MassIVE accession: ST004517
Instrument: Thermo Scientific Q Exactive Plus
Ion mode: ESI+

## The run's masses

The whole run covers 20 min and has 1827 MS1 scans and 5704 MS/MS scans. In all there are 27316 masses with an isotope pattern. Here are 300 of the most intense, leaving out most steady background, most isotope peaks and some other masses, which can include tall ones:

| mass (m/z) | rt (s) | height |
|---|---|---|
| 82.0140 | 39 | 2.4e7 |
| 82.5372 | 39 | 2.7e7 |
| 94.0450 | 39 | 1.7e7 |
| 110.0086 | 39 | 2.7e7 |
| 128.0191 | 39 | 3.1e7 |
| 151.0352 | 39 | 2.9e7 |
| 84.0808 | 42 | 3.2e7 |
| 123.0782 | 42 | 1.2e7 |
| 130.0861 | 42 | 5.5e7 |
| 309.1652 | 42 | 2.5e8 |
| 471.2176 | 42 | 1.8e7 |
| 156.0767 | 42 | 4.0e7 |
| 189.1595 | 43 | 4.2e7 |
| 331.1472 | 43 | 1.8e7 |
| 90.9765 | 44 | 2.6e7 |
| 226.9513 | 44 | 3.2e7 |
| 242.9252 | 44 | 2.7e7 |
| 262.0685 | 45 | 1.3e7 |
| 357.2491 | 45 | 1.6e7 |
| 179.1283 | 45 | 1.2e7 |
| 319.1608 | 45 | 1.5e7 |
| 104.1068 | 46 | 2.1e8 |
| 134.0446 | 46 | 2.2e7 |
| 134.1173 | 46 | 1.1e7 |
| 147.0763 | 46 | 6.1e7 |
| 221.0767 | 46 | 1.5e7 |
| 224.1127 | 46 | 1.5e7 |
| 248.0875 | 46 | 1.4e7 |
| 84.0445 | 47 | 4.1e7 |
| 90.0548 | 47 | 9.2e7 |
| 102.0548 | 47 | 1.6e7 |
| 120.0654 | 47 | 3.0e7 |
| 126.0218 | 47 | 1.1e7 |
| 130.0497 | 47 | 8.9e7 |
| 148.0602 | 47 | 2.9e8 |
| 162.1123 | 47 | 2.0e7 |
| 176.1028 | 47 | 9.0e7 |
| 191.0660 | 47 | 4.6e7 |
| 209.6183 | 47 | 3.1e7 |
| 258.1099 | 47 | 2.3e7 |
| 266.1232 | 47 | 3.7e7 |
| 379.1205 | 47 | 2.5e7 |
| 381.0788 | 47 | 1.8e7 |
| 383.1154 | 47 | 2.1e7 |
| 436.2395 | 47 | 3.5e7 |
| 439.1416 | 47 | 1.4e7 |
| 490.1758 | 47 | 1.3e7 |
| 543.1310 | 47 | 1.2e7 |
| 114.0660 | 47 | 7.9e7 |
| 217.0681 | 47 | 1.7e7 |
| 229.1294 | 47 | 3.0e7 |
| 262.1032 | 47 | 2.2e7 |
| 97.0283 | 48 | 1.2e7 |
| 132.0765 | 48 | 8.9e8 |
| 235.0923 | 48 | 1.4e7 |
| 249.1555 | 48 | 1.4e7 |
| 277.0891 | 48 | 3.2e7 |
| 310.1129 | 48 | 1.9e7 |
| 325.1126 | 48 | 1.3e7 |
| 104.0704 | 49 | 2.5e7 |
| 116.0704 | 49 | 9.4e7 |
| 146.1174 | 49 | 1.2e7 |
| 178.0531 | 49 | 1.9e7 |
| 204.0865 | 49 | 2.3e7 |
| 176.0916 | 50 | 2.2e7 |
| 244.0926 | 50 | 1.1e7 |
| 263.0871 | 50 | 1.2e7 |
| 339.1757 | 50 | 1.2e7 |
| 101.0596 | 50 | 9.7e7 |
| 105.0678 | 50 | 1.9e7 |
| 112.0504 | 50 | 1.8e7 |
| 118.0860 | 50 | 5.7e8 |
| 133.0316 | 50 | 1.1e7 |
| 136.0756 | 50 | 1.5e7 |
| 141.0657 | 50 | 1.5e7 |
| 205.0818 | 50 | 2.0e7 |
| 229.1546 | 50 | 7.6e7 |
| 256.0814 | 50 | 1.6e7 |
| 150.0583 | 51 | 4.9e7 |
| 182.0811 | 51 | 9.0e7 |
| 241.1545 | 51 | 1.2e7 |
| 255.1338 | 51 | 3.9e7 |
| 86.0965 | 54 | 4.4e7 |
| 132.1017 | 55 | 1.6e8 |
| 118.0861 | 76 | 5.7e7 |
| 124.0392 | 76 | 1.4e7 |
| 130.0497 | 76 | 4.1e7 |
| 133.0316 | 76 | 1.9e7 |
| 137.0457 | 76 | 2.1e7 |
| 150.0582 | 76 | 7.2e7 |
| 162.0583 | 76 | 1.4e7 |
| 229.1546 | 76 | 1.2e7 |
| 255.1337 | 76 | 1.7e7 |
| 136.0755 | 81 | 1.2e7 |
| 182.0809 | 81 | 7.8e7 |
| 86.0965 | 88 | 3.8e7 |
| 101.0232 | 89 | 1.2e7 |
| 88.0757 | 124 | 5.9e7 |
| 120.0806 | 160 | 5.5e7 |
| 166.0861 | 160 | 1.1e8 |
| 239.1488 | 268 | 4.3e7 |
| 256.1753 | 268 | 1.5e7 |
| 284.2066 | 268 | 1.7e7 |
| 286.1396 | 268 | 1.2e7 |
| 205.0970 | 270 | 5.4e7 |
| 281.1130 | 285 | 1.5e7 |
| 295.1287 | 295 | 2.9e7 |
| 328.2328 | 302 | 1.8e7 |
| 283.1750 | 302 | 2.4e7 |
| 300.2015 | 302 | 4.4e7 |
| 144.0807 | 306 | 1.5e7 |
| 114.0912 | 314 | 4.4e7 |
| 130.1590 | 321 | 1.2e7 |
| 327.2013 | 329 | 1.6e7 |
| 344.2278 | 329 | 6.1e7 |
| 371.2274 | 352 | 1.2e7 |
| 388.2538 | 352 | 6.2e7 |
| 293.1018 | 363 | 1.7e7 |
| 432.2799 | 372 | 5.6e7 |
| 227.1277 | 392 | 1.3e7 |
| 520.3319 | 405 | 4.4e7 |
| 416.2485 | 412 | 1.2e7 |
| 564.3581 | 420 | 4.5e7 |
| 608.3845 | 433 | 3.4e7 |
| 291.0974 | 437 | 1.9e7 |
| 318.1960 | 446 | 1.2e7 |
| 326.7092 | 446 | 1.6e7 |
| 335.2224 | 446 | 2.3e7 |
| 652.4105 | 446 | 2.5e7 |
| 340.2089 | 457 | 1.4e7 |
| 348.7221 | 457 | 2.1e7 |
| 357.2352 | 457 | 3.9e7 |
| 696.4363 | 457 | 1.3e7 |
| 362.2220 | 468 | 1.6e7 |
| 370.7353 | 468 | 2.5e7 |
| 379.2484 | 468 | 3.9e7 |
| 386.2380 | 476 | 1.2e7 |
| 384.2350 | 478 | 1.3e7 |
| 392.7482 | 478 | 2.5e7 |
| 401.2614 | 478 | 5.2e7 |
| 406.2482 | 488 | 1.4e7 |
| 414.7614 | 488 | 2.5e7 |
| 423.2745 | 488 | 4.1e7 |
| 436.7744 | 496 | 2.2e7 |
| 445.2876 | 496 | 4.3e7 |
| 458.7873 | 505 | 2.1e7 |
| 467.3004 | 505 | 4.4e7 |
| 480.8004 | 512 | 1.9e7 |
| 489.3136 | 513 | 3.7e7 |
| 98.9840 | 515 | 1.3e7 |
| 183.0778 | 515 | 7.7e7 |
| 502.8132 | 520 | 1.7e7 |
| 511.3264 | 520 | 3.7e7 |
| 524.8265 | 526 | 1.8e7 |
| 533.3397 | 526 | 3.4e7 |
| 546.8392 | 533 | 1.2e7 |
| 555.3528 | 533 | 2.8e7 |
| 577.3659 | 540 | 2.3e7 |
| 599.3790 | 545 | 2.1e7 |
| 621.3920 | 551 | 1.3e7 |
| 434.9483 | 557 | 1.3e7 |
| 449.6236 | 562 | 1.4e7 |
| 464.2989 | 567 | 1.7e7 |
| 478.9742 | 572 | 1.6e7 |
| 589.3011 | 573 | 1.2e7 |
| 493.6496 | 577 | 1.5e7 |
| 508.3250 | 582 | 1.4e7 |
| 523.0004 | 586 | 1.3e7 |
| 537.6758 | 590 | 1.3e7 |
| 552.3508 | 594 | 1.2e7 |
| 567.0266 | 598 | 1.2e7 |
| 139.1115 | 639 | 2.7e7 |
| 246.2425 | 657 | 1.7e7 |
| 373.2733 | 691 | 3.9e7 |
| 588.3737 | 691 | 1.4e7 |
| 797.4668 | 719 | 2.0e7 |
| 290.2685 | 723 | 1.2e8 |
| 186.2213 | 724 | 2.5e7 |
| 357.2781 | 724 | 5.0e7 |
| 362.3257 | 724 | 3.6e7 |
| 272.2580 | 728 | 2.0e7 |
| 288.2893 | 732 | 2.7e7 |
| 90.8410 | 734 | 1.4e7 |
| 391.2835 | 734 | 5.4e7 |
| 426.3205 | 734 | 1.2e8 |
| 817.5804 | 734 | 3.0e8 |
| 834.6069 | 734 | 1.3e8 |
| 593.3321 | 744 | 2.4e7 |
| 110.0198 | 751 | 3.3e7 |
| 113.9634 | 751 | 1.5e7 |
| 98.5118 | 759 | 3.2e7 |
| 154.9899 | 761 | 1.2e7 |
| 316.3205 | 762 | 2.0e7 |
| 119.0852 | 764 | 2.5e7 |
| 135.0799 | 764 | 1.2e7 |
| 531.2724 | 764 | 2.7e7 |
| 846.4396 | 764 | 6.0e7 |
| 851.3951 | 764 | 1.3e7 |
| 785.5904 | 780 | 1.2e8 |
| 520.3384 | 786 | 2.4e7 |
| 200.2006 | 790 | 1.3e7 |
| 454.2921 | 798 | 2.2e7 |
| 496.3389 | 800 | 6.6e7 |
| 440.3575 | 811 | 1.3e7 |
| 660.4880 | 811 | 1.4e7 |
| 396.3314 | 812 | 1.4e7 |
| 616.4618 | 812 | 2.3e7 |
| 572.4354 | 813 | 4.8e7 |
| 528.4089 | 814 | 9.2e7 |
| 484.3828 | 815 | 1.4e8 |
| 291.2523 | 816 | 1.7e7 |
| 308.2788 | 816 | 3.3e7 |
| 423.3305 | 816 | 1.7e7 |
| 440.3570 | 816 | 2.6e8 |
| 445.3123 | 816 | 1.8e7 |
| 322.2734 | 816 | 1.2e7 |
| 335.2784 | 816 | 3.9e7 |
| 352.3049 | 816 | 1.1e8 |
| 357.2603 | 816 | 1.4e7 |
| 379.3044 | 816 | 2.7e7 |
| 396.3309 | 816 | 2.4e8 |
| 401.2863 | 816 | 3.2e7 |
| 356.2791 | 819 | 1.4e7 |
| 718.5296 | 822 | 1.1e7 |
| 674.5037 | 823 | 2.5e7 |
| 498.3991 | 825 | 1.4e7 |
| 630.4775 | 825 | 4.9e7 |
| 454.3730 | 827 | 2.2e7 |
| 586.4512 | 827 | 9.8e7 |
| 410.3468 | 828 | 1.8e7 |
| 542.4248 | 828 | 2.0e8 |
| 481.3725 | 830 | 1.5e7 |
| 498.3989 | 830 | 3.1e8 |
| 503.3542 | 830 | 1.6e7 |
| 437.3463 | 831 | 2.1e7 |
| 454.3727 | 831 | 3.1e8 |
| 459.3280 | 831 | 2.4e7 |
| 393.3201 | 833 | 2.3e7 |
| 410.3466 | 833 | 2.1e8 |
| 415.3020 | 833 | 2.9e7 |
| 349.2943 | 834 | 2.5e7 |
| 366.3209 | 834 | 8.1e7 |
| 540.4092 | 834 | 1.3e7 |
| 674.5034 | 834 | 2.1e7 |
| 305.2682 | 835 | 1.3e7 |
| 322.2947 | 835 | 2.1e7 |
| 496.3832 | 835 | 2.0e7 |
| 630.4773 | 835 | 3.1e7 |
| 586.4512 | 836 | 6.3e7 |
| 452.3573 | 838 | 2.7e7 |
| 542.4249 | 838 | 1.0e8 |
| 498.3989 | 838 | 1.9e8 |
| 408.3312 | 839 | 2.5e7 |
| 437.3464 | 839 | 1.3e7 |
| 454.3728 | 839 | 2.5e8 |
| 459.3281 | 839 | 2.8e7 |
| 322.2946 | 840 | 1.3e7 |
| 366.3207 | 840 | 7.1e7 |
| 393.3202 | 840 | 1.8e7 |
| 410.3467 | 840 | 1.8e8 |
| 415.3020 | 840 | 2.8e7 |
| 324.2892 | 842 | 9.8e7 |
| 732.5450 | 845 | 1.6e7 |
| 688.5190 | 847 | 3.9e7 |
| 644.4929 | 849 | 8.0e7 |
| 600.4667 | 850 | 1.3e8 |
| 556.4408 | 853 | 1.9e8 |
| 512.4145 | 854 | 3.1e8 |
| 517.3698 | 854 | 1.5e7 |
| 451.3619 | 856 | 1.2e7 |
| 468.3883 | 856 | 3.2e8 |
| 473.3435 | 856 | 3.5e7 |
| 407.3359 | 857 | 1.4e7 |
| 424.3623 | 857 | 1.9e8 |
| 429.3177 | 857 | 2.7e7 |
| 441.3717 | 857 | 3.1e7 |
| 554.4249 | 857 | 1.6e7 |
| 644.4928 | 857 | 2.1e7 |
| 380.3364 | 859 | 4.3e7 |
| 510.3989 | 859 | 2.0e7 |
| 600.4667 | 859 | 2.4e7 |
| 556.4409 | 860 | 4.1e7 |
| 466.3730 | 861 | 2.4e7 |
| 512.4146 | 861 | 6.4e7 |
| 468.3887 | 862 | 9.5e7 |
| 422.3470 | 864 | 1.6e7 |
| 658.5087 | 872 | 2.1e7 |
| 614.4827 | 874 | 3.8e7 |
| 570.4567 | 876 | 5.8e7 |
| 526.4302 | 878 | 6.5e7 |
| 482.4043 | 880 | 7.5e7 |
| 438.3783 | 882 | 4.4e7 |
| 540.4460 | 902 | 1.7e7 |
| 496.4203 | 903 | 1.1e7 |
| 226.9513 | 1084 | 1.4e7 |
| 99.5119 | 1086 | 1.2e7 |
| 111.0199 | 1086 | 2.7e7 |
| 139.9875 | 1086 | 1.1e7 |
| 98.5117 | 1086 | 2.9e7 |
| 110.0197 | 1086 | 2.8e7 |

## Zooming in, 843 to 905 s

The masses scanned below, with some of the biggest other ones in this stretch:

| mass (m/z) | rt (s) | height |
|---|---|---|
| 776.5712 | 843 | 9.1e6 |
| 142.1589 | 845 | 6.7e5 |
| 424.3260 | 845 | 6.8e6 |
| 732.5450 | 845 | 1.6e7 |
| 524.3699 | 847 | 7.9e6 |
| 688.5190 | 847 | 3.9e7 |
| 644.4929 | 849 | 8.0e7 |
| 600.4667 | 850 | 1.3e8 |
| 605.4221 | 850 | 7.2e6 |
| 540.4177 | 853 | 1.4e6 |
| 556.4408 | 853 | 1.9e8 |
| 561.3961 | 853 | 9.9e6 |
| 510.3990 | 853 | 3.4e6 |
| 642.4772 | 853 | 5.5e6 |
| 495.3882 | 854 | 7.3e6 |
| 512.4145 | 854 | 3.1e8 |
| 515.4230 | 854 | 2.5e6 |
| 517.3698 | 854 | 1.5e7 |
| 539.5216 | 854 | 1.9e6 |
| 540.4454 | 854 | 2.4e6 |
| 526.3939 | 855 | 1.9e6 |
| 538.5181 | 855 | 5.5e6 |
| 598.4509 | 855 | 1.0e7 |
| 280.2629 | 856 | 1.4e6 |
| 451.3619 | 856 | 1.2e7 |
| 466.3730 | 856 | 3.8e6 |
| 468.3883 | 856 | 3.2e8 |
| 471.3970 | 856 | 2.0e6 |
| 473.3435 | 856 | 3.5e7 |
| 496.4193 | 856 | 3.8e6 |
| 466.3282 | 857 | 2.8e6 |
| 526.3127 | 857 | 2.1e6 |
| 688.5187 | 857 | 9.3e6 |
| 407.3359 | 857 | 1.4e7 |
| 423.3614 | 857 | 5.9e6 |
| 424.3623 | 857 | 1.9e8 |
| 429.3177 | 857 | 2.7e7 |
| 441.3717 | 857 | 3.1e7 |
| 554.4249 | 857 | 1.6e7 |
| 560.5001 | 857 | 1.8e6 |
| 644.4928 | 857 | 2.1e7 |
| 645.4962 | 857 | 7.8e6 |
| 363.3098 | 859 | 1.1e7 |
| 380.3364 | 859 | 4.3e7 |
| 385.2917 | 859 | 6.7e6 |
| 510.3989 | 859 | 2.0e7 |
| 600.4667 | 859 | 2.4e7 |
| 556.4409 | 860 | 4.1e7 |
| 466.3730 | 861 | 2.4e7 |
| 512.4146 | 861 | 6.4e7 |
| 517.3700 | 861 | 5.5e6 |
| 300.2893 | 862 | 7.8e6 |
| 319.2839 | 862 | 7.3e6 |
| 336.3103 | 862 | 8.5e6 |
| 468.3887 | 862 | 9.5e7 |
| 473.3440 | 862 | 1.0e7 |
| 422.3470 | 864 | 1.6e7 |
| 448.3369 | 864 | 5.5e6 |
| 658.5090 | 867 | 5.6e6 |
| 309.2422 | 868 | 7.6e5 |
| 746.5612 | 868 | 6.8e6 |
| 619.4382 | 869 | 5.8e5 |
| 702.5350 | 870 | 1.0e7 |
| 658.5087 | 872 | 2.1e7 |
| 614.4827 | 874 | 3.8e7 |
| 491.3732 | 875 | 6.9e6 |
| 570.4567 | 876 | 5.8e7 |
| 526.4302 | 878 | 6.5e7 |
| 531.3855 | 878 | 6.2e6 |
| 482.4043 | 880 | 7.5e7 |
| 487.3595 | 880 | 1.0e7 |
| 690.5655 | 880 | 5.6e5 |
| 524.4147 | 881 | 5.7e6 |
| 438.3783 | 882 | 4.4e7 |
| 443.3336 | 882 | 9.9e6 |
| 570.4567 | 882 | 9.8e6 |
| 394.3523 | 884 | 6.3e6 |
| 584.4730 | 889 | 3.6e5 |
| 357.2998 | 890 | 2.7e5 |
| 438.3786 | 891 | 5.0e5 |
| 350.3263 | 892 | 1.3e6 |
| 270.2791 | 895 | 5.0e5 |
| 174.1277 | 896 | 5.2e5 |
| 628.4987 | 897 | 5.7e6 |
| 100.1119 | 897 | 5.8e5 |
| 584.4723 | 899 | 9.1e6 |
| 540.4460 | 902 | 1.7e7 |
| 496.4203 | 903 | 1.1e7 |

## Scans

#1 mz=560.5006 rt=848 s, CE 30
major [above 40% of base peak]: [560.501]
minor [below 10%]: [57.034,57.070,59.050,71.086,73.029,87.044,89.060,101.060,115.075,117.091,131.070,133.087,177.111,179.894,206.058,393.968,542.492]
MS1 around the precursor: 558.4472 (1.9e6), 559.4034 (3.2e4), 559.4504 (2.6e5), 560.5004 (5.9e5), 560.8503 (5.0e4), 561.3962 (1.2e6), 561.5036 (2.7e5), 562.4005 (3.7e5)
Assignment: Best ion formula, uncertain: C34H67NNaO3+. Another ion of the same compound would help confirm this. Confidence 0.83.
Peak assignments:
  57.034 = C3H5O+
  57.070 = C4H9+
  59.050 = C3H7O+
  71.086 = C5H11+
  73.029 = C3H5O2+
  87.044 = C4H7O2+
  101.060 = C5H9O2+
  115.075 = C6H11O2+
  117.091 = C6H13O2+
  131.070 = C6H11O3+
  542.492 = C34H65NNaO2+
  560.501 = precursor

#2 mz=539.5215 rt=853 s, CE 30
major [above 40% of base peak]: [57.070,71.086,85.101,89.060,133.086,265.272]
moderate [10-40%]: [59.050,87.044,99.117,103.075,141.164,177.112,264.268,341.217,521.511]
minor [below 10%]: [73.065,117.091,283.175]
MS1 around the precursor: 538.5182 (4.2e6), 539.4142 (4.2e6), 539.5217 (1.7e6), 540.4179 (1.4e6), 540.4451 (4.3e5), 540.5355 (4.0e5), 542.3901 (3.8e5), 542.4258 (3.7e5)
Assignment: Best ion formula, uncertain: C34H68NO3+. The selected precursor is its M+1 isotope peak. Confidence 0.83. The spectrum may be mixed.

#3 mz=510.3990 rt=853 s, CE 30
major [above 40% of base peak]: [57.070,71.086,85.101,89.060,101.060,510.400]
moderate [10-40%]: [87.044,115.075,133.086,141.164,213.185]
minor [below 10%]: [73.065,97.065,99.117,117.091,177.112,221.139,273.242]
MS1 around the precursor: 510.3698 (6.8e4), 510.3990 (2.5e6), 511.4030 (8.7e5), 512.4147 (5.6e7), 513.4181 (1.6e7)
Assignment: Best ion formula, uncertain: C26H56NO8+. This spectrum alone may not be enough to confirm it. Confidence 0.60.
Peak assignments:
  57.070 = C4H9+
  71.086 = C5H11+
  73.065 = C4H9O+
  85.101 = C6H13+
  87.044 = C4H7O2+
  89.060 = C4H9O2+
  97.065 = C6H9O+
  99.117 = C7H15+
  101.060 = C5H9O2+
  115.075 = C6H11O2+
  117.091 = C6H13O2+
  141.164 = C10H21+
  177.112 = C8H17O4+
  213.185 = C13H25O2+
  221.139 = C10H21O5+
  273.242 = C16H33O3+
  510.400 = precursor

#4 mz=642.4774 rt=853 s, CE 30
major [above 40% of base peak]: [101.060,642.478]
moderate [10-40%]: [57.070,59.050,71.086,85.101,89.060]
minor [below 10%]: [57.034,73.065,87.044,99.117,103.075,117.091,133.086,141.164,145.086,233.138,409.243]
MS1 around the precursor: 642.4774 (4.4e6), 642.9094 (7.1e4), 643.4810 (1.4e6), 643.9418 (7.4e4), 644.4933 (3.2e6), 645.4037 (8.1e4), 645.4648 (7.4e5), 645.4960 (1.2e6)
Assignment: Likely formula C32H64O11 ([M+NH4]+, ion C32H68NO11+). Confidence 0.78.
Peak assignments:
  57.034 = C3H5O+
  57.070 = C4H9+
  59.050 = C3H7O+
  71.086 = C5H11+
  85.101 = C6H13+
  87.044 = C4H7O2+
  89.060 = C4H9O2+
  99.117 = C7H15+
  101.060 = C5H9O2+
  141.164 = C10H21+
  145.086 = C7H13O3+
  233.138 = C11H21O5+
  642.478 = precursor

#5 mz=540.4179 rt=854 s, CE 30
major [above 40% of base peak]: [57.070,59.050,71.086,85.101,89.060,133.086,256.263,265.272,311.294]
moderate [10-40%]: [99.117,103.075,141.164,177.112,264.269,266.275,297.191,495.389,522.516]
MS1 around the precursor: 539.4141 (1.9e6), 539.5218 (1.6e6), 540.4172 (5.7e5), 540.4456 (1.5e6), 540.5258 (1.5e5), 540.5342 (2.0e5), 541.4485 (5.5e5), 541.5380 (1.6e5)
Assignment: Likely formula C28H58O9 ([M+H]+, ion C28H59O9+). The selected precursor is its M+1 isotope peak. Confidence 0.72. The spectrum may be mixed.

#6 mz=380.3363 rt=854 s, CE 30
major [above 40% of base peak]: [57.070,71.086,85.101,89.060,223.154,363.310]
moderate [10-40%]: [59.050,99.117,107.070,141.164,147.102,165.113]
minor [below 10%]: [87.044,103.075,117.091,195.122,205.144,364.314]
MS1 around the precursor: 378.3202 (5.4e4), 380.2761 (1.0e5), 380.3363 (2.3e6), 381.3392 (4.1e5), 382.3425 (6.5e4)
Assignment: [M+NH4]+ of C20H42O5; a weak lead is 2-[2-[2-[2-(5-methylundecoxy)ethoxy]ethoxy]ethoxy]ethanol, CCCCCCC(C)CCCCOCCOCCOCCOCCO or something close to it. Confidence 0.51. Class: Organooxygen compounds.
Peak assignments:
  57.070 = C4H9+
  59.050 = C3H7O+
  71.086 = C5H11+
  85.101 = C6H13+
  87.044 = C4H7O2+
  99.117 = C7H15+
  103.075 = C5H11O2+
  107.070 = C4H11O3+
  117.091 = C6H13O2+
  141.164 = C10H21+
  147.102 = C7H15O3+
  165.113 = C7H17O4+
  205.144 = C10H21O4+
  223.154 = C10H23O5+
  363.310 = C20H43O5+

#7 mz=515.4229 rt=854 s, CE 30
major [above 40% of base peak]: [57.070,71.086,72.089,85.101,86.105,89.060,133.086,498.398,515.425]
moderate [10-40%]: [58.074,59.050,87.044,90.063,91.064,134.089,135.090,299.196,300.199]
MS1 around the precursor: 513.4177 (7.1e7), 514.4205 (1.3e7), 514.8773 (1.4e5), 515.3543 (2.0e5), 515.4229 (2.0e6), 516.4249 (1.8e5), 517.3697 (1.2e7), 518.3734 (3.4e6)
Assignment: Losses from the precursor: NH3 to 498.398. Low-mass fragments fit 89.060 C4H9O2+, 87.044 C4H7O2+, 85.101 C6H13+, 71.086 C5H11+, 59.050 C3H7O+, 57.070 C4H9+.

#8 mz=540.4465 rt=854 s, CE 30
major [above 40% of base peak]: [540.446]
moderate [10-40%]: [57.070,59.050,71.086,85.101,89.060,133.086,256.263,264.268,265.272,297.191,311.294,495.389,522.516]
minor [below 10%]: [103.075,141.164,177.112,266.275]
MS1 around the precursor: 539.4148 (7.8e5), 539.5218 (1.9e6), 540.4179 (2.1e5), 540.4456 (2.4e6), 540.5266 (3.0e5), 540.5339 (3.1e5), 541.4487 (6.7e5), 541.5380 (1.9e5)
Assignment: Best ion formula, uncertain: C28H62NO8+. Confidence 0.54.
Peak assignments:
  57.070 = C4H9+
  59.050 = C3H7O+
  71.086 = C5H11+
  85.101 = C6H13+
  103.075 = C5H11O2+
  141.164 = C10H21+
  256.263 = C16H34NO+
  264.268 = C18H34N+
  297.191 = C13H29O7+
  495.389 = C26H55O8+
  540.446 = precursor

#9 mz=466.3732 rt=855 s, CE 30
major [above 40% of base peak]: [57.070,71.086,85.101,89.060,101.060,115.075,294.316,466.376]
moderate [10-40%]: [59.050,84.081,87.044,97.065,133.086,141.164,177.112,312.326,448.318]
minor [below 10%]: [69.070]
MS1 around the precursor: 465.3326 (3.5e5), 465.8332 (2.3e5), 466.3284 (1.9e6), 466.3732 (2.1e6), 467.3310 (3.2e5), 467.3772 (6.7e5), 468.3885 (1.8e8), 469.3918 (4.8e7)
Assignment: Best ion formula, uncertain: C24H52NO7+. This spectrum alone may not be enough to confirm it. Confidence 0.67. The spectrum may be mixed.
Peak assignments:
  57.070 = C4H9+
  59.050 = C3H7O+
  69.070 = C5H9+
  71.086 = C5H11+
  85.101 = C6H13+
  87.044 = C4H7O2+
  97.065 = C6H9O+
  101.060 = C5H9O2+
  115.075 = C6H11O2+
  141.164 = C10H21+
  312.326 = C20H42NO+
  466.376 = precursor

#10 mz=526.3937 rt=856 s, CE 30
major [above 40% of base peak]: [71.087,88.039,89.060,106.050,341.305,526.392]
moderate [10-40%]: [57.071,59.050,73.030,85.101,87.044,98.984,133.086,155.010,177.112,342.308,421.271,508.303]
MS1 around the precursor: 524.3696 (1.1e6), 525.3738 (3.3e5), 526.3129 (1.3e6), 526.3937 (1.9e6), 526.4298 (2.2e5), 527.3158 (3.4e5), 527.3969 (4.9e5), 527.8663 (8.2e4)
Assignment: Composition C26H56NO9+; not identified further. This scan alone may not settle the call.

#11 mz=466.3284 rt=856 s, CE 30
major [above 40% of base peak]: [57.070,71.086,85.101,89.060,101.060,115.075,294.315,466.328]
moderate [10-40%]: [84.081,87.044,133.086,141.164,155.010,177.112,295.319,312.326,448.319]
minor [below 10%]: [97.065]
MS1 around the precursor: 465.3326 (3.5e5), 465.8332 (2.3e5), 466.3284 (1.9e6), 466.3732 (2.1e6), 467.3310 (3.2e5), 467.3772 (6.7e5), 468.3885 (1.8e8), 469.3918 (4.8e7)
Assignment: Likely formula C23H48NO6P ([M+H]+, ion C23H49NO6P+). Confidence 0.91. Class: Glycerophospholipids. This scan alone may not settle the call. The spectrum may be mixed.
Peak assignments:
  57.070 = C4H9+
  71.086 = C5H11+
  84.081 = C5H10N+
  85.101 = C6H13+
  87.044 = C4H7O2+
  97.065 = C6H9O+
  101.060 = C5H9O2+
  115.075 = C6H11O2+
  141.164 = C10H21+
  155.010 = C3H8O5P+
  294.315 = C20H40N+
  312.326 = C20H42NO+
  448.319 = C23H47NO5P+
  466.328 = precursor

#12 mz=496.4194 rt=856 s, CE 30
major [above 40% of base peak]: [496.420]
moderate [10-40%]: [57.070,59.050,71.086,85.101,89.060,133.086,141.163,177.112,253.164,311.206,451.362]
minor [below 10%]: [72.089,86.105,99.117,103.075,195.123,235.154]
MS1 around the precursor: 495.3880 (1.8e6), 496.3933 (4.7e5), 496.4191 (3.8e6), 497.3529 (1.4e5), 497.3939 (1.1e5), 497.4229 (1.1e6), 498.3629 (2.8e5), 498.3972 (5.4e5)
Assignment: Likely formula C26H54O7 ([M+NH4]+, ion C26H58NO7+). Confidence 0.74.
Chance of each structure for C26H54O7 [M+NH4]+:
  3,6,9,12,15,18-Hexaoxadotriacontan-1-ol, CCCCCCCCCCCCCCOCCOCCOCCOCCOCCOCCO: 0.06
  CCCCCCCCCCCCCOCCOCCOCCOCCOCCOCCOC: 0.04
  not listed: 0.90
Peak assignments:
  57.070 = C4H9+
  59.050 = C3H7O+
  71.086 = C5H11+
  85.101 = C6H13+
  99.117 = C7H15+
  103.075 = C5H11O2+
  141.163 = C10H21+
  195.123 = C8H19O5+
  235.154 = C11H23O5+
  253.164 = C11H25O6+
  311.206 = C14H31O7+
  451.362 = C24H51O7+
  496.420 = precursor

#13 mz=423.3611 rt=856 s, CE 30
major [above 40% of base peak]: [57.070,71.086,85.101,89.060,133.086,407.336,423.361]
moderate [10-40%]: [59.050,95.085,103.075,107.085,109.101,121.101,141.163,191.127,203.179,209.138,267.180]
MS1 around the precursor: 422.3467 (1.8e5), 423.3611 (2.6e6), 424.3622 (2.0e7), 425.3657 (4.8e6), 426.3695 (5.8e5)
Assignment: Low-mass fragments fit 141.163 C10H21+, 121.101 C9H13+, 109.101 C8H13+, 107.085 C8H11+, 103.075 C5H11O2+, 95.085 C7H11+, 89.060 C4H9O2+, 85.101 C6H13+, 71.086 C5H11+, 59.050 C3H7O+, 57.070 C4H9+.

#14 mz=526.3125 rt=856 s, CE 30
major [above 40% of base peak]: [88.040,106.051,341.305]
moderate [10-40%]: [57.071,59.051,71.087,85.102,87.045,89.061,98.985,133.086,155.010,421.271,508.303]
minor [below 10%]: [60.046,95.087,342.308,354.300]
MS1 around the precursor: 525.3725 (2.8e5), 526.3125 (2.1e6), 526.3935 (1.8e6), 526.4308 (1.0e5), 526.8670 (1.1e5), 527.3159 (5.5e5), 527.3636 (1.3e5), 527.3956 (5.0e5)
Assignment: Composition C24H49NO9P+; not identified further. This scan alone may not settle the call. The spectrum may be mixed.

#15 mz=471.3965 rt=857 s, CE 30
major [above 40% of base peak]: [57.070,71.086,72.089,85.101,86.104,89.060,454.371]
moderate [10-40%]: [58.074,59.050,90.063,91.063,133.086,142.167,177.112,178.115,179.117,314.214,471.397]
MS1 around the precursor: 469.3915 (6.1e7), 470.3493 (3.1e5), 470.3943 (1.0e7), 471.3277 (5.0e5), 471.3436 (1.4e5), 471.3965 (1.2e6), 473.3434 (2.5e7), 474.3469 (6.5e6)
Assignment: Losses from the precursor: NH3 to 454.371. Low-mass fragments fit 89.060 C4H9O2+, 85.101 C6H13+, 71.086 C5H11+, 59.050 C3H7O+, 57.070 C4H9+.

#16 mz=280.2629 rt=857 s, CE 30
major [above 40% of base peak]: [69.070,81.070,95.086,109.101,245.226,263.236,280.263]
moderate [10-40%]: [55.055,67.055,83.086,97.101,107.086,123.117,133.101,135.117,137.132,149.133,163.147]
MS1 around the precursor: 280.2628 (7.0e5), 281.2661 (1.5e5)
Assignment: A weak lead: FA 18:2 amide, C18H33NO, [M+H]+. Confidence 0.66.
Peak assignments:
  55.055 = C4H7+
  67.055 = C5H7+
  69.070 = C5H9+
  81.070 = C6H9+
  83.086 = C6H11+
  95.086 = C7H11+
  97.101 = C7H13+
  107.086 = C8H11+
  109.101 = C8H13+
  123.117 = C9H15+
  135.117 = C10H15+
  137.132 = C10H17+
  149.133 = C11H17+
  163.147 = C12H19+
  245.226 = C18H29+
  263.236 = C18H31O+
  280.263 = precursor

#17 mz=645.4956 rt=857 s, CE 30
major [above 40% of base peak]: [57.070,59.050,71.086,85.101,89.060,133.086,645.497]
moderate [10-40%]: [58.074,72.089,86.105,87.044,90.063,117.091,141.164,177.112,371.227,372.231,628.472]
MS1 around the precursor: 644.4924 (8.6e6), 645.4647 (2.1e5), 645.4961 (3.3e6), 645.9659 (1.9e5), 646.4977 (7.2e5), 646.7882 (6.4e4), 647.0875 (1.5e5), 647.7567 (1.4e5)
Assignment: Likely formula C32H66O11 ([M+NH4]+, ion C32H70NO11+). Confidence 0.83. Class: Organooxygen compounds. The selected precursor is its M+1 isotope peak.

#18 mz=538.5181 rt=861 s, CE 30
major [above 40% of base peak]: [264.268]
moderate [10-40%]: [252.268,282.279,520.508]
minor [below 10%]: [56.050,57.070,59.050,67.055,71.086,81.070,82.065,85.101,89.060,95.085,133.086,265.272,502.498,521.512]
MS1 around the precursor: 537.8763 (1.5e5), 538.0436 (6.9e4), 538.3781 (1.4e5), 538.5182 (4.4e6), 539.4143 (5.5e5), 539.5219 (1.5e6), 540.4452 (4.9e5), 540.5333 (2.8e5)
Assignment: Lipid: Cer 18:1;O2/16:0 (C34H67NO3, [M+H]+).
Peak assignments:
  57.070 = C4H9+
  59.050 = C3H7O+
  71.086 = C5H11+
  82.065 = C5H8N+
  252.268 = C17H34N+
  264.268 = C18H34N+
  282.279 = C18H36NO+
  502.498 = C34H64NO+
  520.508 = C34H66NO2+

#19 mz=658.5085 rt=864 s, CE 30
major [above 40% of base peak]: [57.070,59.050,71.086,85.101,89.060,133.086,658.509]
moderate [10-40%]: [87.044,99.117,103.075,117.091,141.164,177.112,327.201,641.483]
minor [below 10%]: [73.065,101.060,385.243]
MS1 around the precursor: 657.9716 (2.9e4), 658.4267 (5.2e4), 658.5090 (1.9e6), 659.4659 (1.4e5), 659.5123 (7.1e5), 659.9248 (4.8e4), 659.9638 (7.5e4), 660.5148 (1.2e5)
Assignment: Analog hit: Polidocanol | CCCCCCCCCCCCOCCOCCOCCOCCOCCOCCOCCOCCOCCO | [M+NH4]+ | delta +58.0419 | +C3H6O. So [M+NH4]+ of C33H68O11. Treat the relationship as a lead only.
Peak assignments:
  57.070 = C4H9+
  71.086 = C5H11+
  73.065 = C4H9O+
  85.101 = C6H13+
  87.044 = C4H7O2+
  89.060 = C4H9O2+
  99.117 = C7H15+
  103.075 = C5H11O2+
  117.091 = C6H13O2+
  177.112 = C8H17O4+
  327.201 = C14H31O8+
  385.243 = C17H37O9+
  641.483 = C33H69O11+
  658.509 = precursor

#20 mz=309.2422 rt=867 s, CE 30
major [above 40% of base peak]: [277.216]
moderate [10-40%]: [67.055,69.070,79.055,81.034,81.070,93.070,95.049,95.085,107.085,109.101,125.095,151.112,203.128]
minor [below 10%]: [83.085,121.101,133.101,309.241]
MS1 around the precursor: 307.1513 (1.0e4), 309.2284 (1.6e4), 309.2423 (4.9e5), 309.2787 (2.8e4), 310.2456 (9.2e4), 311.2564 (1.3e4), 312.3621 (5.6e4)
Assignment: Likely the lipid FA 18:3;O methyl ester (C19H32O3, [M+H]+). Confidence 0.74.
Peak assignments:
  67.055 = C5H7+
  69.070 = C5H9+
  79.055 = C6H7+
  81.034 = C5H5O+
  81.070 = C6H9+
  83.085 = C6H11+
  93.070 = C7H9+
  95.049 = C6H7O+
  95.085 = C7H11+
  107.085 = C8H11+
  109.101 = C8H13+
  121.101 = C9H13+
  125.095 = C8H13O+
  151.112 = C10H15O+
  277.216 = C18H29O2+
  309.241 = precursor

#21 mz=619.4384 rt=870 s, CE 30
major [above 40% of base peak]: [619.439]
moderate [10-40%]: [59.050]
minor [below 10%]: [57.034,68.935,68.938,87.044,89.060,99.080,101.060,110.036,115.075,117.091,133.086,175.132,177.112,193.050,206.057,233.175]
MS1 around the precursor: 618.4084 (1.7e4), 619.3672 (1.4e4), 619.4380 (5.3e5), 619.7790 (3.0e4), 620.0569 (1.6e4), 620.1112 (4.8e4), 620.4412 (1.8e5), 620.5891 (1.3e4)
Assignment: Likely formula C31H64O10 ([M+Na]+, ion C31H64NaO10+). Confidence 0.90. Class: Organooxygen compounds. Another ion of the same compound would help confirm this.
Peak assignments:
  57.034 = C3H5O+
  59.050 = C3H7O+
  87.044 = C4H7O2+
  89.060 = C4H9O2+
  99.080 = C6H11O+
  101.060 = C5H9O2+
  115.075 = C6H11O2+
  117.091 = C6H13O2+
  175.132 = C9H19O3+
  177.112 = C8H17O4+
  193.050 = C10H9O4+
  233.175 = C12H25O4+
  619.439 = precursor

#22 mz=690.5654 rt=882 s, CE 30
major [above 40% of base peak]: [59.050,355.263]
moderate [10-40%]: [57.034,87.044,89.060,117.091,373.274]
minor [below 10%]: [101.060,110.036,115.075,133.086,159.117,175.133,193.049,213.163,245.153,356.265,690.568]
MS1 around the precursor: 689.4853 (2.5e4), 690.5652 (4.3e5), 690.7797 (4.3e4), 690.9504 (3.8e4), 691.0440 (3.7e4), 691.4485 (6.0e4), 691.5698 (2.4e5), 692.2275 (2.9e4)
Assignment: [M+NH4]+ of C42H72O6; a weak lead is CCCCCCCCC=CCCCCCCCC(=O)OC1CCC2(C)C(C1)CC(O)C1C2CC(O)C2(C)C(C(C)CCC(=O)O)CCC12 or something close to it. Confidence 0.58.
Chance of each structure for C42H72O6 [M+NH4]+:
  CCCCCCCCC=CCCCCCCCC(=O)OC1CCC2(C)C(C1)CC(O)C1C2CC(O)C2(C)C(C(C)CCC(=O)O)CCC12: 0.21
  not listed: 0.79
Peak assignments:
  57.034 = C3H5O+
  59.050 = C3H7O+
  87.044 = C4H7O2+
  101.060 = C5H9O2+
  115.075 = C6H11O2+
  117.091 = C6H13O2+
  159.117 = C12H15+
  175.133 = C9H19O3+
  193.049 = C10H9O4+
  213.163 = C16H21+
  245.153 = C16H21O2+
  355.263 = C24H35O2+
  373.274 = C24H37O3+
  690.568 = precursor

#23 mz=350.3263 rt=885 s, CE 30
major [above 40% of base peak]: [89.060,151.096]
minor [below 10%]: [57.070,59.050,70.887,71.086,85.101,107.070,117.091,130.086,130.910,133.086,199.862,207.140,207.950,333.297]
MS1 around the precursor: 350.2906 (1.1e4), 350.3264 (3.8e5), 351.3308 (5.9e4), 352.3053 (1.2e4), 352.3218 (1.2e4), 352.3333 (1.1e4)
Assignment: Likely formula C19H40O4 ([M+NH4]+, ion C19H44NO4+). Confidence 0.93.
Chance of each structure for C19H40O4 [M+NH4]+:
  2-[2-(2-tridecoxyethoxy)ethoxy]ethanol, CCCCCCCCCCCCCOCCOCCOCCO: 0.50
  2-[2-(2-tridecan-2-yloxyethoxy)ethoxy]ethanol, CCCCCCCCCCCC(C)OCCOCCOCCO: 0.09
  not listed: 0.41
Peak assignments:
  57.070 = C4H9+
  59.050 = C3H7O+
  71.086 = C5H11+
  85.101 = C6H13+
  107.070 = C4H11O3+
  151.096 = C6H15O4+

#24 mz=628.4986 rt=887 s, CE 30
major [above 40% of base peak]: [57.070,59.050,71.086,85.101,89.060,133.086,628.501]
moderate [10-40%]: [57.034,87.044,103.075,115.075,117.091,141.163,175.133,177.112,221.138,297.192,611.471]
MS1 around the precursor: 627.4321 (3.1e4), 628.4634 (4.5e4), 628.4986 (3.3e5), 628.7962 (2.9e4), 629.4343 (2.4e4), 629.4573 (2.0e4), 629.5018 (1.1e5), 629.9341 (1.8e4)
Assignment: Likely formula C32H66O10 ([M+NH4]+, ion C32H70NO10+). Confidence 0.94.
Chance of each structure for C32H66O10 [M+NH4]+:
  CCCCCCCCCCOCC(C)OCC(C)OCC(C)OCC(C)OCCOCCOCCOCCOCCO (in silico): 0.17
  not listed: 0.83
Peak assignments:
  57.034 = C3H5O+
  57.070 = C4H9+
  59.050 = C3H7O+
  71.086 = C5H11+
  85.101 = C6H13+
  87.044 = C4H7O2+
  89.060 = C4H9O2+
  103.075 = C5H11O2+
  115.075 = C6H11O2+
  117.091 = C6H13O2+
  141.163 = C10H21+
  175.133 = C9H19O3+
  177.112 = C8H17O4+
  221.138 = C10H21O5+
  297.192 = C13H29O7+
  611.471 = C32H67O10+
  628.501 = precursor

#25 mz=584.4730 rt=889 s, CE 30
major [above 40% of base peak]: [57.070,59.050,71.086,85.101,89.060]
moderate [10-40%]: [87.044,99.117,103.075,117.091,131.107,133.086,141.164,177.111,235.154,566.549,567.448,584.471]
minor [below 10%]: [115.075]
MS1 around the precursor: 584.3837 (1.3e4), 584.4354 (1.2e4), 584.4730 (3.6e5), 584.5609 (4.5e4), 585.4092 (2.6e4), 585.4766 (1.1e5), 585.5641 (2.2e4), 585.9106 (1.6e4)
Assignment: Likely formula C30H62O9 ([M+NH4]+, ion C30H66NO9+). Confidence 0.95.
Chance of each structure for C30H62O9 [M+NH4]+:
  CCCCCCCCCCOCC(C)OCC(C)OCC(C)OCC(C)OCCOCCOCCOCCO (in silico): 0.22
  not listed: 0.78
Peak assignments:
  57.070 = C4H9+
  59.050 = C3H7O+
  71.086 = C5H11+
  85.101 = C6H13+
  87.044 = C4H7O2+
  89.060 = C4H9O2+
  99.117 = C7H15+
  103.075 = C5H11O2+
  115.075 = C6H11O2+
  117.091 = C6H13O2+
  131.107 = C7H15O2+
  141.164 = C10H21+
  177.111 = C8H17O4+
  235.154 = C11H23O5+
  567.448 = C30H63O9+
  584.471 = precursor

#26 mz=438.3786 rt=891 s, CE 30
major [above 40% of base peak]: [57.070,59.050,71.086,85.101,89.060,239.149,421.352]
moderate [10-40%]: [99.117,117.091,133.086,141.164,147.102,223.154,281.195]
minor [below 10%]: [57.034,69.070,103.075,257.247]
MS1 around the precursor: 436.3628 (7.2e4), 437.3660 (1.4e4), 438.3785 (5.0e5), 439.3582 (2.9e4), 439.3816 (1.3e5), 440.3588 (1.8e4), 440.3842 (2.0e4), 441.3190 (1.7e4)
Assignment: Likely formula C23H48O6 ([M+NH4]+, ion C23H52NO6+). Confidence 0.96. Class: Organooxygen compounds.
Chance of each structure for C23H48O6 [M+NH4]+:
  CCCCCCCCCCOCC(C)OCC(C)OCC(C)OCCOCCO (in silico): 0.16
  not listed: 0.84
Peak assignments:
  57.034 = C3H5O+
  57.070 = C4H9+
  59.050 = C3H7O+
  69.070 = C5H9+
  71.086 = C5H11+
  85.101 = C6H13+
  99.117 = C7H15+
  103.075 = C5H11O2+
  117.091 = C6H13O2+
  141.164 = C10H21+
  147.102 = C7H15O3+
  223.154 = C10H23O5+
  239.149 = C10H23O6+
  281.195 = C13H29O6+
  421.352 = C23H49O6+

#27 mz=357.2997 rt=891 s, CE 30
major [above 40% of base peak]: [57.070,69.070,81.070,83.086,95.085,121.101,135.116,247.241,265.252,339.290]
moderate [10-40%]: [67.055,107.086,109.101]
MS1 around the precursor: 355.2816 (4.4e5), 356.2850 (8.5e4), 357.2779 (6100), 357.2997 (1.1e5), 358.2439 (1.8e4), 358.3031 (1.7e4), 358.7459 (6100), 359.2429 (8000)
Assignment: [M+H]+ of MG 18:1, C21H40O4. Confidence 0.92.
Peak assignments:
  57.070 = C4H9+
  67.055 = C5H7+
  69.070 = C5H9+
  81.070 = C6H9+
  83.086 = C6H11+
  95.085 = C7H11+
  107.086 = C8H11+
  109.101 = C8H13+
  121.101 = C9H13+
  135.116 = C10H15+
  247.241 = C18H31+
  265.252 = C18H33O+
  339.290 = C21H39O3+

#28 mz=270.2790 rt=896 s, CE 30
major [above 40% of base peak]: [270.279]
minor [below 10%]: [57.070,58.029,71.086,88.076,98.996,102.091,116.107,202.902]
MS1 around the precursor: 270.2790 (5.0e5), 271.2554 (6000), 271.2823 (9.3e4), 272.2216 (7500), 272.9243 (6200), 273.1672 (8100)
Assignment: Likely formula C17H35NO ([M+H]+, ion C17H36NO+). Confidence 0.98.
Chance of each structure for C17H35NO [M+H]+:
  N-Methyl hexadecanamide, CCCCCCCCCCCCCCCC(=O)NC: 0.46
  not listed: 0.54
Peak assignments:
  57.070 = C4H9+
  58.029 = C2H4NO+
  71.086 = C5H11+
  88.076 = C4H10NO+
  102.091 = C5H12NO+
  116.107 = C6H14NO+
  270.279 = precursor

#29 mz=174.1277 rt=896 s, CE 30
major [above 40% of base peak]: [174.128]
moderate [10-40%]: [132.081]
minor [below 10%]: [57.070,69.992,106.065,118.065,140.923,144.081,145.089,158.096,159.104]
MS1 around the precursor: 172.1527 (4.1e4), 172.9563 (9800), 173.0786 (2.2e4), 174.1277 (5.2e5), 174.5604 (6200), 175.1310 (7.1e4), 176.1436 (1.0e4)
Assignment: [M+H]+, C12H15N, CC1=CC(C)(C)Nc2ccccc21, 2,2,4-Trimethyl-1,2-dihydroquinoline [level 2].
Peak assignments:
  118.065 = C8H8N+
  132.081 = C9H10N+
  144.081 = C10H10N+
  145.089 = C10H11N+•
  158.096 = C11H12N+
  159.104 = C11H13N+•
  174.128 = precursor

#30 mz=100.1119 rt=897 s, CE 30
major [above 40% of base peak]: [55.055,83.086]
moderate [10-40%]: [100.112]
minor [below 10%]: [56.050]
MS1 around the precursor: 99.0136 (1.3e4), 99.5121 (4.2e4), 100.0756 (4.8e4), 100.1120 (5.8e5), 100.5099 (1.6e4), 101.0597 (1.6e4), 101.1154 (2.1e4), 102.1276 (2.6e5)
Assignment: Composition C6H14N+; not identified further. Confidence 1.00.
Peak assignments:
  55.055 = C4H7+
  56.050 = C3H6N+
  83.086 = C6H11+
  100.112 = precursor

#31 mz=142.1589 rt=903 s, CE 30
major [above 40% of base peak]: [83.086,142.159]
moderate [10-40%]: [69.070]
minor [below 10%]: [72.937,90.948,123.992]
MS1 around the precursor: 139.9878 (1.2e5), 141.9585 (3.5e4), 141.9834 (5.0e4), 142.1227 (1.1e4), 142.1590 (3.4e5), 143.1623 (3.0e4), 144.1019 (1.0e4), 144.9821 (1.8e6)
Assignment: Composition C9H20N+; not identified further. Confidence 1.00. Class: Organonitrogen compounds.
Peak assignments:
  69.070 = C5H9+
  83.086 = C6H11+
  142.159 = precursor

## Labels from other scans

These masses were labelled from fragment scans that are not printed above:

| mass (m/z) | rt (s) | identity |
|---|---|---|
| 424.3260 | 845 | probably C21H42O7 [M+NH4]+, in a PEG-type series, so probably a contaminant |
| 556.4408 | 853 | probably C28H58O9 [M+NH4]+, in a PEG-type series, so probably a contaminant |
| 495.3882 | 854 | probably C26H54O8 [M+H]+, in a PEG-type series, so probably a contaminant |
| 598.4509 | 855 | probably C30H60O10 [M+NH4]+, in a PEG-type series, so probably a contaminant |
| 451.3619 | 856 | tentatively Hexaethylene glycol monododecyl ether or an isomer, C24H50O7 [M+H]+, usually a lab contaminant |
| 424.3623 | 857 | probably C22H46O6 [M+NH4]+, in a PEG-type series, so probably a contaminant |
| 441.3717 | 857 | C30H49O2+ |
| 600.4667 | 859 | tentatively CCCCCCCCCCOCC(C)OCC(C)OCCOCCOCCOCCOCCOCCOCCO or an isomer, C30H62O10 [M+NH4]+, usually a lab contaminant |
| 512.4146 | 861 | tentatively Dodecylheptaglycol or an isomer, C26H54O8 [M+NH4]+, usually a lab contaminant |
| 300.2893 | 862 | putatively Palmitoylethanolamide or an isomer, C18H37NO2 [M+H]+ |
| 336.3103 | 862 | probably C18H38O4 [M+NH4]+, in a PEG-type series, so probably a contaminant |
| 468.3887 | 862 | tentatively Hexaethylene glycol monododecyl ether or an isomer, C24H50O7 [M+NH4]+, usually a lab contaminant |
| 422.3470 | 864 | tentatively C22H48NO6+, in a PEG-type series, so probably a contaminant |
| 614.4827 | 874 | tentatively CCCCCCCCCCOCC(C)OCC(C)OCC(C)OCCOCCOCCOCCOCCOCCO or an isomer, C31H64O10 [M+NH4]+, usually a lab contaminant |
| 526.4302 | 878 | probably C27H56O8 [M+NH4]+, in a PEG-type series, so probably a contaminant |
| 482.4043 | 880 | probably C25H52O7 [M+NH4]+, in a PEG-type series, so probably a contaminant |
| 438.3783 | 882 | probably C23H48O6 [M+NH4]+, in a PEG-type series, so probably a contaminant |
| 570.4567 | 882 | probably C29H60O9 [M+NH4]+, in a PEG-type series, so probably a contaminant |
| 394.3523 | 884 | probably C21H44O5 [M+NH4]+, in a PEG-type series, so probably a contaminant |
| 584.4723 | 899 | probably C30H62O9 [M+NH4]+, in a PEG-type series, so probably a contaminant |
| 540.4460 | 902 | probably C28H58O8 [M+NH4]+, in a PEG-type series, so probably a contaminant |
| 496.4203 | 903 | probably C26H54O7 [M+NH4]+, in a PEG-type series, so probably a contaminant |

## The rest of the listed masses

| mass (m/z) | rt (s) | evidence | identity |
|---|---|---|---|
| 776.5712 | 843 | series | likely an ethoxylated polymer, one of a series 44.026 Da apart in neutral mass |
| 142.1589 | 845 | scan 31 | C9H20N+ |
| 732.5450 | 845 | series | likely an ethoxylated polymer, one of a series 44.026 Da apart in neutral mass |
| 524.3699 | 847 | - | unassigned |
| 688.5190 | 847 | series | likely an ethoxylated polymer, one of a series 44.026 Da apart in neutral mass |
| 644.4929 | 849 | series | likely an ethoxylated polymer, one of a series 44.026 Da apart in neutral mass |
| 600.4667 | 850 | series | likely an ethoxylated polymer, one of a series 44.026 Da apart in neutral mass |
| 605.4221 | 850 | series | likely an ethoxylated polymer, one of a series 44.026 Da apart in neutral mass |
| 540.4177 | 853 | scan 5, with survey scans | probably an isotope peak of 539.4142 |
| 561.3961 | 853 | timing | probably [M+Na]+ of the molecule that gives 556.4408 (C28H58O9), in a PEG-type series, so probably a contaminant |
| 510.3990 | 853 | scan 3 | tentatively C26H56NO8+, in a PEG-type series, so probably a contaminant |
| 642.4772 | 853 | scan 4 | probably C32H64O11 [M+NH4]+, in a PEG-type series, so probably a contaminant |
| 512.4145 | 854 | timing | probably [M+NH4]+ of the molecule that gives 495.3882 (C26H54O8), in a PEG-type series, so probably a contaminant |
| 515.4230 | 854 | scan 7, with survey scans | probably an isotope peak of 512.4145 |
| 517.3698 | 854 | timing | probably [M+Na]+ of the molecule that gives 495.3882 (C26H54O8), in a PEG-type series, so probably a contaminant |
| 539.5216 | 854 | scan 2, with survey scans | probably an isotope peak of 538.5181 |
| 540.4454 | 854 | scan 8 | tentatively C28H62NO8+ |
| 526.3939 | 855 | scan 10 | probably C26H56NO9+ |
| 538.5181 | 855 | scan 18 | Cer 18:1;O2/16:0, C34H67NO3 [M+H]+ |
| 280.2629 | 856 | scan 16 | tentatively FA 18:2 amide, C18H33NO [M+H]+ |
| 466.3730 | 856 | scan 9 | tentatively C24H52NO7+ (the spectrum may be mixed), in a PEG-type series, so probably a contaminant |
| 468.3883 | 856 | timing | probably [M+NH4]+ of the molecule that gives 451.3619 (tentatively Hexaethylene glycol monododecyl ether or an isomer), usually a lab contaminant |
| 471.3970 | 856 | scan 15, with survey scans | probably an isotope peak of 468.3883 |
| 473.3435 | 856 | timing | probably [M+Na]+ of the molecule that gives 451.3619 (tentatively Hexaethylene glycol monododecyl ether or an isomer), usually a lab contaminant |
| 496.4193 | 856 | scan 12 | probably C26H54O7 [M+NH4]+ |
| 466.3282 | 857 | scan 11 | probably C23H48NO6P [M+H]+ (the spectrum may be mixed) |
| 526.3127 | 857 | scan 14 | probably C24H49NO9P+ (the spectrum may be mixed) |
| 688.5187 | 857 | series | likely an ethoxylated polymer, one of a series 44.026 Da apart in neutral mass |
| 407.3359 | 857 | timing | probably [M+H]+ of the molecule that gives 424.3623 (C22H46O6), in a PEG-type series, so probably a contaminant |
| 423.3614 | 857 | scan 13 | unassigned |
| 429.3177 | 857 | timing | probably [M+Na]+ of the molecule that gives 424.3623 (C22H46O6), in a PEG-type series, so probably a contaminant |
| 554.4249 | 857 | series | likely an ethoxylated polymer, one of a series 44.026 Da apart in neutral mass |
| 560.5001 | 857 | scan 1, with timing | probably [M+Na]+ of the molecule that gives 538.5181 (Cer 18:1;O2/16:0) |
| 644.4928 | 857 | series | likely an ethoxylated polymer, one of a series 44.026 Da apart in neutral mass |
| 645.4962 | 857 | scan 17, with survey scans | probably an isotope peak of 644.4928 |
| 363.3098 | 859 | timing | probably [M+H]+ of the molecule that gives 380.3364 (C20H42O5), usually a lab contaminant |
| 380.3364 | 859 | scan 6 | tentatively 2-[2-[2-[2-(5-methylundecoxy)ethoxy]ethoxy]ethoxy]ethanol or an isomer, C20H42O5 [M+NH4]+, usually a lab contaminant |
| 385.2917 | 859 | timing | probably [M+Na]+ of the molecule that gives 380.3364 (C20H42O5), usually a lab contaminant |
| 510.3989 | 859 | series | likely an ethoxylated polymer, one of a series 44.026 Da apart in neutral mass |
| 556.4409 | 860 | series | likely an ethoxylated polymer, one of a series 44.026 Da apart in neutral mass |
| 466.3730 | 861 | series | likely an ethoxylated polymer, one of a series 44.026 Da apart in neutral mass |
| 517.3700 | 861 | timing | probably [M+Na]+ of the molecule that gives 512.4146 (tentatively Dodecylheptaglycol or an isomer), usually a lab contaminant |
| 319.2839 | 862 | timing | probably [M+H]+ of the molecule that gives 336.3103 (C18H38O4), in a PEG-type series, so probably a contaminant |
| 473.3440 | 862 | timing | probably [M+Na]+ of the molecule that gives 468.3887 (tentatively Hexaethylene glycol monododecyl ether or an isomer), usually a lab contaminant |
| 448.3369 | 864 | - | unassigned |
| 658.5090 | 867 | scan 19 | probably C33H68O11 [M+NH4]+ |
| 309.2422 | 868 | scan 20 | likely FA 18:3;O methyl ester, C19H32O3 [M+H]+ |
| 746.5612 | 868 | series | likely an ethoxylated polymer, one of a series 44.026 Da apart in neutral mass |
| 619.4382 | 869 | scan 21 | probably C31H64O10 [M+Na]+ |
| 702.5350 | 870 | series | likely an ethoxylated polymer, one of a series 44.026 Da apart in neutral mass |
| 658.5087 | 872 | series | likely an ethoxylated polymer, one of a series 44.026 Da apart in neutral mass |
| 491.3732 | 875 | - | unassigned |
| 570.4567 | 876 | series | likely an ethoxylated polymer, one of a series 44.026 Da apart in neutral mass |
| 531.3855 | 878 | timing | probably [M+Na]+ of the molecule that gives 526.4302 (C27H56O8), in a PEG-type series, so probably a contaminant |
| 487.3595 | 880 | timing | probably [M+Na]+ of the molecule that gives 482.4043 (C25H52O7), in a PEG-type series, so probably a contaminant |
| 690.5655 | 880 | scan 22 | tentatively CCCCCCCCC=CCCCCCCCC(=O)OC1CCC2(C)C(C1)CC(O)C1C2CC(O)C2(C)C(C(C)CCC(=O)O)CCC12 or an isomer, C42H72O6 [M+NH4]+ |
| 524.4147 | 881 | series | likely an ethoxylated polymer, one of a series 44.026 Da apart in neutral mass |
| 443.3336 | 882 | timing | probably [M+Na]+ of the molecule that gives 438.3783 (C23H48O6), in a PEG-type series, so probably a contaminant |
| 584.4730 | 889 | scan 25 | probably C30H62O9 [M+NH4]+ |
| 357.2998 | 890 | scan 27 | MG 18:1, C21H40O4 [M+H]+ |
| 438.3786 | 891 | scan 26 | probably C23H48O6 [M+NH4]+ |
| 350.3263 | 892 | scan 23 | probably C19H40O4 [M+NH4]+ |
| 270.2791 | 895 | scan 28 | probably C17H35NO [M+H]+ |
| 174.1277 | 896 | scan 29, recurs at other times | putatively 2,2,4-Trimethyl-1,2-dihydroquinoline, C12H15N [M+H]+, usually a lab contaminant (perhaps background, or a peak's tail) |
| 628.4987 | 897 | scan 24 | probably C32H66O10 [M+NH4]+, in a PEG-type series, so probably a contaminant |
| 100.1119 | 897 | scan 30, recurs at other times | C6H14N+ (perhaps background, or a peak's tail) |

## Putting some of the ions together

- At 853 s, 2 masses probably come from one molecule, C28H58O9, in a PEG-type series, so probably a contaminant: 556.4408 [M+NH4]+ and 561.3961 [M+Na]+.
- At 854 s, 3 masses probably come from one molecule, C26H54O8, in a PEG-type series, so probably a contaminant: 495.3882 [M+H]+, 517.3698 [M+Na]+ and 512.4145 [M+NH4]+.
- At 855 s, 2 masses probably come from one molecule, Cer 18:1;O2/16:0 (C34H67NO3): 538.5181 [M+H]+ and 560.5001 [M+Na]+.
- At 856 s, 3 masses probably come from one molecule, tentatively Hexaethylene glycol monododecyl ether or an isomer (C24H50O7), usually a lab contaminant: 451.3619 [M+H]+, 473.3435 [M+Na]+ and 468.3883 [M+NH4]+.
- At 857 s, 3 masses probably come from one molecule, C22H46O6, in a PEG-type series, so probably a contaminant: 424.3623 [M+NH4]+, 407.3359 [M+H]+ and 429.3177 [M+Na]+.
- At 859 s, 3 masses probably come from one molecule, tentatively 2-[2-[2-[2-(5-methylundecoxy)ethoxy]ethoxy]ethoxy]ethanol or an isomer (C20H42O5), usually a lab contaminant: 380.3364 [M+NH4]+, 363.3098 [M+H]+ and 385.2917 [M+Na]+.
- At 861 s, 2 masses probably come from one molecule, tentatively Dodecylheptaglycol or an isomer (C26H54O8), usually a lab contaminant: 512.4146 [M+NH4]+ and 517.3700 [M+Na]+.
- At 862 s, 2 masses probably come from one molecule, tentatively Hexaethylene glycol monododecyl ether or an isomer (C24H50O7), usually a lab contaminant: 468.3887 [M+NH4]+ and 473.3440 [M+Na]+.
- At 862 s, 2 masses probably come from one molecule, C18H38O4, in a PEG-type series, so probably a contaminant: 336.3103 [M+NH4]+ and 319.2839 [M+H]+.
- At 878 s, 2 masses probably come from one molecule, C27H56O8, in a PEG-type series, so probably a contaminant: 526.4302 [M+NH4]+ and 531.3855 [M+Na]+.
- At 880 s, 2 masses probably come from one molecule, C25H52O7, in a PEG-type series, so probably a contaminant: 482.4043 [M+NH4]+ and 487.3595 [M+Na]+.
- At 882 s, 2 masses probably come from one molecule, C23H48O6, in a PEG-type series, so probably a contaminant: 438.3783 [M+NH4]+ and 443.3336 [M+Na]+.